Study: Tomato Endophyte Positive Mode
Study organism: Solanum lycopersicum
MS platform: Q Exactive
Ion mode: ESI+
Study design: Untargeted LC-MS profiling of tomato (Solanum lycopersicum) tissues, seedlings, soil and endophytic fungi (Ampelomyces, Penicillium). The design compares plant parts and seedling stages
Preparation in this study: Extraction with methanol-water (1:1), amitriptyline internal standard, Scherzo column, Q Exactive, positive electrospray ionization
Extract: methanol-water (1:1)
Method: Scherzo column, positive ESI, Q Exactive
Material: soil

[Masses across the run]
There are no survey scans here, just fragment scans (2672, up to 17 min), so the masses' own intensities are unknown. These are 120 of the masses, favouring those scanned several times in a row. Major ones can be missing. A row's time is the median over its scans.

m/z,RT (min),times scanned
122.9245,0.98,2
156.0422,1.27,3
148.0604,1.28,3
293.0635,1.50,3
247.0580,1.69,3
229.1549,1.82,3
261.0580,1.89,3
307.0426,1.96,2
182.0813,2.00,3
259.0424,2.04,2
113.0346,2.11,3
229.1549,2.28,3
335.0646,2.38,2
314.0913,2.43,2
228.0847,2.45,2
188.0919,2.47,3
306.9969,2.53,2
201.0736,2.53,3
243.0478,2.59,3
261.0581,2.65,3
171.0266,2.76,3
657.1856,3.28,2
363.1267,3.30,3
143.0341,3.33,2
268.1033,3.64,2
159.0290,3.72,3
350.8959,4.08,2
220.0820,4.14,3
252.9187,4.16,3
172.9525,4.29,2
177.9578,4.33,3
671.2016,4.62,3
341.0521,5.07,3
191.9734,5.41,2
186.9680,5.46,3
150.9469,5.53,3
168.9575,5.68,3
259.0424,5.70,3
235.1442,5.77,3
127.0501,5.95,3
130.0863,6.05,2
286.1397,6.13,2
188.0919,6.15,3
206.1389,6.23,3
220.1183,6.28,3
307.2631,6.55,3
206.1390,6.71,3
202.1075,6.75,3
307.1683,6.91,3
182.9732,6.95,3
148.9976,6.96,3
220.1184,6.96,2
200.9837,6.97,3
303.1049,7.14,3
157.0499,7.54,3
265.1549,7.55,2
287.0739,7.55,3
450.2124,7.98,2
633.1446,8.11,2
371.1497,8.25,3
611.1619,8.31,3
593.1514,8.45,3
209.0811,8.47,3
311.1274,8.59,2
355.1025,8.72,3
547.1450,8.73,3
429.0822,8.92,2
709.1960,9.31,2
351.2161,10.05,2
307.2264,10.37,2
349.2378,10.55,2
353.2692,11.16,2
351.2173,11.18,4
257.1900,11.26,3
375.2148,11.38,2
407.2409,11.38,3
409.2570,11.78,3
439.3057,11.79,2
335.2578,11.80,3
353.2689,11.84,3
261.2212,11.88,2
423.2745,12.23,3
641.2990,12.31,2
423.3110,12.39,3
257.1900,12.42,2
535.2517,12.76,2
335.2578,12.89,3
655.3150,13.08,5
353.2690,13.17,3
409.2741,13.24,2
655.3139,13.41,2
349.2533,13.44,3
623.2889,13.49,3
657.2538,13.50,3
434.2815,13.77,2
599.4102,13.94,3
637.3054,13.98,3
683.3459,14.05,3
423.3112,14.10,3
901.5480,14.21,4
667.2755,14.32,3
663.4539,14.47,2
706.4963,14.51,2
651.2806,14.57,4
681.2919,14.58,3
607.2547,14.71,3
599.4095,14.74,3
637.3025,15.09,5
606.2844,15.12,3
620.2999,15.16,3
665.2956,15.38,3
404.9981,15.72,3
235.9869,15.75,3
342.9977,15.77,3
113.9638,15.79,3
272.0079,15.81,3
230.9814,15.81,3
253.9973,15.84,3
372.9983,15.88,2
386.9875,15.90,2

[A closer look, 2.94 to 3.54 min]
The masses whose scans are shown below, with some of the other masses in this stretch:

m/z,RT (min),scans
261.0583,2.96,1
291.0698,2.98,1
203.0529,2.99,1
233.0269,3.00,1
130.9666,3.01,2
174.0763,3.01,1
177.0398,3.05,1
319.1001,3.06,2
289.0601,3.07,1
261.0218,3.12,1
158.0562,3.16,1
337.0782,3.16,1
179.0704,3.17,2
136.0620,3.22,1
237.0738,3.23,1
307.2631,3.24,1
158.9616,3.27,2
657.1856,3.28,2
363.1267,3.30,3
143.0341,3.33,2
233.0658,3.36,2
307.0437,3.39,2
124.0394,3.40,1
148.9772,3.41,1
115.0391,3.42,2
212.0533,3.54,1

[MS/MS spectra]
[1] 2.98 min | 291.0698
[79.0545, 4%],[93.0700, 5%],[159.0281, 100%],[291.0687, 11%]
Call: Likely Inosine, O=c1nc[nH]c2c1ncn2C1OC(CO)C(O)C1O (C10H12N4O5, [M+Na]+). (p = 0.86).
Chance of each structure for C10H12N4O5 [M+Na]+: Inosine, O=c1nc[nH]c2c1ncn2C1OC(CO)C(O)C1O, p=0.86; none of these, p=0.14
Fragment ions: 79.0545 = C6H7+; 93.0700 = C7H9+; 159.0281 = C5H4N4NaO+; 291.0687 = C10H12N4NaO5+ (precursor)

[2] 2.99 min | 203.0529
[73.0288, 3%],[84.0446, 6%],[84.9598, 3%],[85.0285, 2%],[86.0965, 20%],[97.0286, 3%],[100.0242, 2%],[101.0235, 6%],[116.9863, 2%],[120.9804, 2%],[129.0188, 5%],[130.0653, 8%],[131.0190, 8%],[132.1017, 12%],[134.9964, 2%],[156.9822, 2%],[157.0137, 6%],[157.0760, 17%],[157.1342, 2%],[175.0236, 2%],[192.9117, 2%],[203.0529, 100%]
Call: Fragments with one fitting formula: 157.0760 C10H9N2+, 157.0137 C6H5O5+, 130.0653 C9H8N+, 129.0188 C5H5O4+, 84.0446 C4H6NO+, 73.0288 C3H5O2+.

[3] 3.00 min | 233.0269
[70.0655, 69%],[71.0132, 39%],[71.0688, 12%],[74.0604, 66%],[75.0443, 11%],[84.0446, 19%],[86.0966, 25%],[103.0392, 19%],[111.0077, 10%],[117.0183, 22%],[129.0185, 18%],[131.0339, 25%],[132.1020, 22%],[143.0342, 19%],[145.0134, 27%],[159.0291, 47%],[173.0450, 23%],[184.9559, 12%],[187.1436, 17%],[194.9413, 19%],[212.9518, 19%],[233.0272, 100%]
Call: Fragments with one fitting formula: 103.0392 C4H7O3+, 75.0443 C3H7O2+, 71.0132 C3H3O2+.

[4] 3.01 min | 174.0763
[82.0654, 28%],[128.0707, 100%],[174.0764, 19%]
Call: Ion C7H12NO4+, likely [M+H]+ of C7H11NO4; structure open. (p = 0.85). Class: Carboxylic acids and derivatives.
Fragment ions: 82.0654 = C5H8N+ (C2H4O4 lost); 128.0707 = C6H10NO2+ (CH2O2 lost); 174.0764 = C7H12NO4+ (precursor)

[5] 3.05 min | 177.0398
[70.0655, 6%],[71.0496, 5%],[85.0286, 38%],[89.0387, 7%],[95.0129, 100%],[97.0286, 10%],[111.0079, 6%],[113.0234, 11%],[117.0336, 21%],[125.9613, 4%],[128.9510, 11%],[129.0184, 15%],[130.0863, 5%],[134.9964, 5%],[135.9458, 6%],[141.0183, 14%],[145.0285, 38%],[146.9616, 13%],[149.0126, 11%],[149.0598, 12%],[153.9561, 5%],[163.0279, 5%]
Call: [M+H]+ of C6H8O6; a weak lead is Ascorbic acid, O=C1OC(C(O)CO)C(O)=C1O or something close to it. This scan alone may not settle the call. (p = 0.55).
Chance of each structure for C6H8O6 [M+H]+: Ascorbic acid, O=C1OC(C(O)CO)C(O)=C1O, p=0.41; O=C1OC(CO)C(O)C(O)C1=O, p=0.17; 4,5-dehydro-glucuronic acid, O=C(O)C1=CC(O)C(O)C(O)O1, p=0.04; none of these, p=0.38
Fragment ions: 71.0496 = C4H7O+; 85.0286 = C4H5O2+ (C2H4O4 lost); 95.0129 = C5H3O2+; 97.0286 = C5H5O2+ (CH4O4 lost); 111.0079 = C5H3O3+; 113.0234 = C5H5O3+ (CH2O2 + H2O lost); 129.0184 = C5H5O4+ (CH4O2 lost); 141.0183 = C6H5O4+ (2 H2O lost)

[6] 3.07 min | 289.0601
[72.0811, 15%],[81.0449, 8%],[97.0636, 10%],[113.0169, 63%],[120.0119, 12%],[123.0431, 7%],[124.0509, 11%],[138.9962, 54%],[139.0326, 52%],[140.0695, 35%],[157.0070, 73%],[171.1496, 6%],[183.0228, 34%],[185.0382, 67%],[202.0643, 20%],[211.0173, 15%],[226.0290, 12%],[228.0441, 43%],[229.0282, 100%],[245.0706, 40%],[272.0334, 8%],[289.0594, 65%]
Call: Ion C9H13N4O5S+, likely [M+H]+ of C9H12N4O5S; structure open. (p = 0.83).
Fragment ions: 72.0811 = C4H10N+; 81.0449 = C4H5N2+; 113.0169 = C4H5N2S+; 120.0119 = C3H6NO2S+; 124.0509 = C5H6N3O+; 138.9962 = C5H3N2OS+; 139.0326 = C6H7N2S+; 140.0695 = C5H8N4O+•; 157.0070 = C5H5N2O2S+; 183.0228 = C7H7N2O2S+; 185.0382 = C7H9N2O2S+; 202.0643 = C7H12N3O2S+ (C2HNO3 lost); 211.0173 = C8H7N2O3S+ (CH6N2O2 lost); 226.0290 = C8H8N3O3S+ (CH5NO2 lost); 228.0441 = C8H10N3O3S+ (CH3NO2 lost); 229.0282 = C8H9N2O4S+ (CH4N2O lost); 245.0706 = C8H13N4O3S+ (CO2 lost); 272.0334 = C9H10N3O5S+ (NH3 lost); 289.0594 = C9H13N4O5S+ (precursor)

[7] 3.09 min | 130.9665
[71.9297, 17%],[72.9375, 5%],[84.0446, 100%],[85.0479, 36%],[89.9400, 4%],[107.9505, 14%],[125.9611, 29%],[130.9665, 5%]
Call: Reads as iron adduct ion (FeC2H5NO2+). (p = 0.97)

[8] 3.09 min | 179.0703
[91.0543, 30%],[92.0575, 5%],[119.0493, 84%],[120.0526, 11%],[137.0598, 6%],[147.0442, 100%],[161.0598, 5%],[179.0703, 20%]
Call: Likely Methyl 4-hydroxycinnamate, COC(=O)C=Cc1ccc(O)cc1 or a close isomer (C10H10O3, [M+H]+). (p = 0.72).
Chance of each structure for C10H10O3 [M+H]+: Methyl 4-hydroxycinnamate, COC(=O)C=Cc1ccc(O)cc1, p=0.32; methyl (2E)-3-(3-hydroxyphenyl)acrylate, COC(=O)C=Cc1cccc(O)c1, p=0.04; none of these, p=0.64
Fragment ions: 91.0543 = C7H7+ (C3H4O3 lost); 119.0493 = C8H7O+ (C2H4O2 lost); 137.0598 = C8H9O2+ (C2H2O lost); 147.0442 = C9H7O2+ (CH4O lost); 161.0598 = C10H9O2+ (H2O lost); 179.0703 = C10H11O3+ (precursor)

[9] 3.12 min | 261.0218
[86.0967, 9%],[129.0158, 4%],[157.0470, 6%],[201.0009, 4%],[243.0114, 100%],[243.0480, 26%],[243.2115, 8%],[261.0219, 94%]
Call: Ion C7H10NaO9+, likely [M+Na]+ of C7H10O9; structure open. (p = 0.90).
Fragment ions: 129.0158 = C3H6NaO4+; 201.0009 = C5H6NaO7+ (C2H4O2 lost); 243.0114 = C7H8NaO8+ (H2O lost); 261.0219 = C7H10NaO9+ (precursor)

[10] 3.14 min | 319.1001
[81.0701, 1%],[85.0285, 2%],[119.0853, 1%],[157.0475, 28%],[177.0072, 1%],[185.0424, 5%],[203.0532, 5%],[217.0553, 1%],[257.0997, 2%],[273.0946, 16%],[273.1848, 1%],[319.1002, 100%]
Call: Ion C11H20NaO9+, likely [M+Na]+ of C11H20O9; structure open. (p = 0.98).
Fragment ions: 81.0701 = C6H9+; 85.0285 = C4H5O2+; 119.0853 = C9H11+; 157.0475 = C5H10NaO4+; 185.0424 = C6H10NaO5+; 203.0532 = C6H12NaO6+; 217.0553 = C5H13O9+; 257.0997 = C10H18NaO6+ (CH2O3 lost); 273.0946 = C10H18NaO7+ (CH2O2 lost); 319.1002 = C11H20NaO9+ (precursor)

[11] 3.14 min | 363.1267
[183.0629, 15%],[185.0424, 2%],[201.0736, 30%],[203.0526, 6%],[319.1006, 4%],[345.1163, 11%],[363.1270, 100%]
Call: Ion C13H24NaO10+, likely [M+Na]+ of C13H24O10; structure open. (p = 0.98).
Fragment ions: 183.0629 = C7H12NaO4+; 185.0424 = C6H10NaO5+; 201.0736 = C7H14NaO5+; 203.0526 = C6H12NaO6+; 319.1006 = C11H20NaO9+ (C2H4O lost); 345.1163 = C13H22NaO9+ (H2O lost); 363.1270 = C13H24NaO10+ (precursor)

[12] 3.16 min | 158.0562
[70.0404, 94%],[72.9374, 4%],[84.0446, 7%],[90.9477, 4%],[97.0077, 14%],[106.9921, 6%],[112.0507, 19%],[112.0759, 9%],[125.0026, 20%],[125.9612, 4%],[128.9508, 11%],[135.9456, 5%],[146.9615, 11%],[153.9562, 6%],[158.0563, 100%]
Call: Ion C5H8N3O3+, likely [M+H]+ of C5H7N3O3; structure open. (p = 0.94).
Chance of each structure for C5H7N3O3 [M+H]+: 2-hydroxy-3-(1,2,4-triazol-1-yl)propanoic acid, O=C(O)C(O)Cn1cncn1, p=0.21; none of these, p=0.79
Fragment ions: 84.0446 = C4H6NO+ (CH2N2O2 lost); 112.0507 = C4H6N3O+ (CH2O2 lost); 158.0563 = C5H8N3O3+ (precursor)

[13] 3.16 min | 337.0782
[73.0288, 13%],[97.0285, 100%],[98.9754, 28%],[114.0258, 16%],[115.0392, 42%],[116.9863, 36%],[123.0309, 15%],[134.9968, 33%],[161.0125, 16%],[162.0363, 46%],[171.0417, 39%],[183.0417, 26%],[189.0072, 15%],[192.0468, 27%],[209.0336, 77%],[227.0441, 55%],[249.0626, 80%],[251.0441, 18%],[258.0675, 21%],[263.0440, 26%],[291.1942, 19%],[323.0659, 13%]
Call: Fragments with one fitting formula: 115.0392 C5H7O3+, 97.0285 C5H5O2+, 73.0288 C3H5O2+.

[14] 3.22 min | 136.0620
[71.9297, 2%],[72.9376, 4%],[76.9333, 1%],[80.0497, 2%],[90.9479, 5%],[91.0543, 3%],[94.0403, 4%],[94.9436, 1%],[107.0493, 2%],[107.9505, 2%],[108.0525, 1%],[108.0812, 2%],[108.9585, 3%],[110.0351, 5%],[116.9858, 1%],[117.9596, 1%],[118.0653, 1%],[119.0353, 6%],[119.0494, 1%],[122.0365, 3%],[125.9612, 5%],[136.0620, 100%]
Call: Ion formula C5H6N5+; adduct and structure open.

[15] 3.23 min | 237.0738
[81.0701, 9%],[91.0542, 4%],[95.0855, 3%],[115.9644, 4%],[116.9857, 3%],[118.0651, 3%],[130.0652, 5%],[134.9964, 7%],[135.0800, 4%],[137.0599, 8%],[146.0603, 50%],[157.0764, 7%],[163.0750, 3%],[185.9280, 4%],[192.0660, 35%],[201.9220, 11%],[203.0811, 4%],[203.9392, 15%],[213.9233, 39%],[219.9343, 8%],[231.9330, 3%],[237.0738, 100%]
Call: Fragments with one fitting formula: 157.0764 C10H9N2+, 130.0652 C9H8N+, 118.0651 C8H8N+, 95.0855 C7H11+, 91.0542 C7H7+, 81.0701 C6H9+.

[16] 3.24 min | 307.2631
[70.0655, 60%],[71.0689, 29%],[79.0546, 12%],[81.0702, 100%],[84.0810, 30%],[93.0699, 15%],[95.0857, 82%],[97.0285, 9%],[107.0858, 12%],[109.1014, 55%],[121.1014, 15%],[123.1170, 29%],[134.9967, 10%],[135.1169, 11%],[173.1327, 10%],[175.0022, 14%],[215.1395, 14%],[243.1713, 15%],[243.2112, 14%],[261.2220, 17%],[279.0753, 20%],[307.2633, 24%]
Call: Precursor loses C2H6O to 261.2220. Fragments with one fitting formula: 135.1169 C10H15+, 123.1170 C9H15+, 121.1014 C9H13+, 109.1014 C8H13+, 107.0858 C8H11+, 97.0285 C5H5O2+, 95.0857 C7H11+, 93.0699 C7H9+, 84.0810 C5H10N+, 81.0702 C6H9+, 79.0546 C6H7+, 70.0655 C4H8N+.

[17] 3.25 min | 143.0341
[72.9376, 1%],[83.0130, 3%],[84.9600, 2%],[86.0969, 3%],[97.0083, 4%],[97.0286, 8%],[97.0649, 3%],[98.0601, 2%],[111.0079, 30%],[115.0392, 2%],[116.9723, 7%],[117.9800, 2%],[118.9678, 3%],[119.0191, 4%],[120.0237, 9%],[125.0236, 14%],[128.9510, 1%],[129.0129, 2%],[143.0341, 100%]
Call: Ion C6H7O4+, likely [M+H]+ of C6H6O4; structure open. (p = 0.85).
Fragment ions: 83.0130 = C4H3O2+ (C2H4O2 lost); 97.0286 = C5H5O2+ (CH2O2 lost); 111.0079 = C5H3O3+ (CH4O lost); 115.0392 = C5H7O3+ (CO lost); 125.0236 = C6H5O3+ (H2O lost); 143.0341 = C6H7O4+ (precursor)

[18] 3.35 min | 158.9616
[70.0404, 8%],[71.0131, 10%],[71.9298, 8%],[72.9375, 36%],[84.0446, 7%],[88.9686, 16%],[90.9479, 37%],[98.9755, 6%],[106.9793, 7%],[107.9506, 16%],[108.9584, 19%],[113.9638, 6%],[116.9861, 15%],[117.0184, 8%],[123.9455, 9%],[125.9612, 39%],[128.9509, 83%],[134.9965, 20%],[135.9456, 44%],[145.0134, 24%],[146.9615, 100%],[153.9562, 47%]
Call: Likely salt cluster ion. (p = 0.80)

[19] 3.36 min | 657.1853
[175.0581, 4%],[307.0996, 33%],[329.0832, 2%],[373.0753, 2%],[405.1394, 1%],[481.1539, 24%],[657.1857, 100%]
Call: Ion C23H38NaO20+, likely [M+Na]+ of C23H38O20; structure open. (p = 0.94).
Fragment ions: 175.0581 = C5H12NaO5+; 307.0996 = C10H20NaO9+; 329.0832 = C12H18NaO9+; 373.0753 = C13H18NaO11+; 405.1394 = C17H25O11+; 481.1539 = C17H30NaO14+; 657.1857 = C23H38NaO20+ (precursor)

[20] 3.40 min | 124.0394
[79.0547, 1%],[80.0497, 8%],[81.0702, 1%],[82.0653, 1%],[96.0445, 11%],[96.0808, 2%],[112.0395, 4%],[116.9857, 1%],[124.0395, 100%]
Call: Ion C6H6NO2+, likely [M+H]+ of C6H5NO2; structure open. (p = 0.78).
Fragment ions: 80.0497 = C5H6N+ (CO2 lost); 96.0445 = C5H6NO+ (CO lost); 124.0395 = C6H6NO2+ (precursor)

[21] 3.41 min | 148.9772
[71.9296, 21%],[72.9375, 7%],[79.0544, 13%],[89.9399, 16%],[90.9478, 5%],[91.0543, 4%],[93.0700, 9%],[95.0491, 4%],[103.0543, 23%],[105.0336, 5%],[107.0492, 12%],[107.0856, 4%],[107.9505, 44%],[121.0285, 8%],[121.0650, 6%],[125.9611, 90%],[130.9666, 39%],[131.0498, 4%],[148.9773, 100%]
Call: Reads as iron adduct ion (FeC2H7NO3+). (p = 0.97)

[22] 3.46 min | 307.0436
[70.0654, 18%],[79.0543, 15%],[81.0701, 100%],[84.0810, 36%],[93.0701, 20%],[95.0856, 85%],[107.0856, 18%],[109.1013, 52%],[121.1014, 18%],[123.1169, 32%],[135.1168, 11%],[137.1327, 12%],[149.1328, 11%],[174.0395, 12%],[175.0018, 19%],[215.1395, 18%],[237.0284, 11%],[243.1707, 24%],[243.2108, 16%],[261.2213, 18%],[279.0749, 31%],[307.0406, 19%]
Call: Precursor loses C5H8O4 to 175.0018. Fragments with one fitting formula: 95.0856 C7H11+, 93.0701 C7H9+, 84.0810 C5H10N+, 81.0701 C6H9+, 79.0543 C6H7+, 70.0654 C4H8N+. Candidate ion formulas, none certain: C12H17Cl2N2OS+, score 0.35; C14H16BrN2O+, score 0.11.

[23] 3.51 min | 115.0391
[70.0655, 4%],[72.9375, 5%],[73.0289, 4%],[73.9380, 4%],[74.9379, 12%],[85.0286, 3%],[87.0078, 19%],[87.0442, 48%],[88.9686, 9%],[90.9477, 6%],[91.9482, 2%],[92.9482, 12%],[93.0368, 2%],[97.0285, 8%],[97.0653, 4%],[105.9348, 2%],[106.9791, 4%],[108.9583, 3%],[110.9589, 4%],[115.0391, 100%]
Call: Ion C5H7O3+, likely [M+H]+ of C5H6O3; structure open. (p = 0.86).
Chance of each structure for C5H6O3 [M+H]+: 4-hydroxy-2,3-dihydropyran-6-one, O=C1C=C(O)CCO1, p=0.12; 2,3-dihydro-1,4-dioxepin-5-one, O=C1C=COCCO1, p=0.06; CC1=C(O)C(=O)CO1, p=0.05; none of these, p=0.77
Fragment ions: 73.0289 = C3H5O2+ (C2H2O lost); 85.0286 = C4H5O2+ (CH2O lost); 87.0078 = C3H3O3+ (C2H4 lost); 87.0442 = C4H7O2+ (CO lost); 97.0285 = C5H5O2+ (H2O lost); 115.0391 = C5H7O3+ (precursor)

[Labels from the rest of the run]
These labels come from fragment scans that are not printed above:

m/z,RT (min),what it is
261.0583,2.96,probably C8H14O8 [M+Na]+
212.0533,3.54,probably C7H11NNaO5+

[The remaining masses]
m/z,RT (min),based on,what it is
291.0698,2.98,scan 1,"likely Inosine, C10H12N4O5 [M+Na]+"
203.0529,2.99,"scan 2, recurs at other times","unknown (perhaps background, or a peak's tail)"
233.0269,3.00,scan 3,unknown
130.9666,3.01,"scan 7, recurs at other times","probably an iron adduct ion (perhaps background, or a peak's tail)"
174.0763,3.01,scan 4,probably C7H11NO4 [M+H]+
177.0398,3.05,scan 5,"tentatively Ascorbic acid or an isomer, C6H8O6 [M+H]+"
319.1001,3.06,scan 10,probably C11H20O9 [M+Na]+
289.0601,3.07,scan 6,probably C9H12N4O5S [M+H]+
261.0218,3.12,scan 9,probably C7H10O9 [M+Na]+
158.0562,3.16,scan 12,probably C5H7N3O3 [M+H]+
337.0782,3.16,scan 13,unknown
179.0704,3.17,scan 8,"likely Methyl 4-hydroxycinnamate or an isomer, C10H10O3 [M+H]+"
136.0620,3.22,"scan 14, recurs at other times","probably C5H6N5+ (perhaps background, or a peak's tail)"
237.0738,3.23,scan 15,unknown
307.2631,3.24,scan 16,unknown
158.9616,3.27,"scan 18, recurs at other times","probably a salt cluster ion (perhaps background, or a peak's tail)"
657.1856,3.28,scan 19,probably C23H38O20 [M+Na]+
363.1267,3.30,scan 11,probably C13H24O10 [M+Na]+
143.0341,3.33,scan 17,probably C6H6O4 [M+H]+
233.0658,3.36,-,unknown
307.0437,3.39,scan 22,unknown
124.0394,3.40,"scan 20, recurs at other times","probably C6H5NO2 [M+H]+ (perhaps background, or a peak's tail)"
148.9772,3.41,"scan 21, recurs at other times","probably an iron adduct ion (perhaps background, or a peak's tail)"
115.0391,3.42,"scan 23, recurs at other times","probably C5H6O3 [M+H]+ (perhaps background, or a peak's tail)"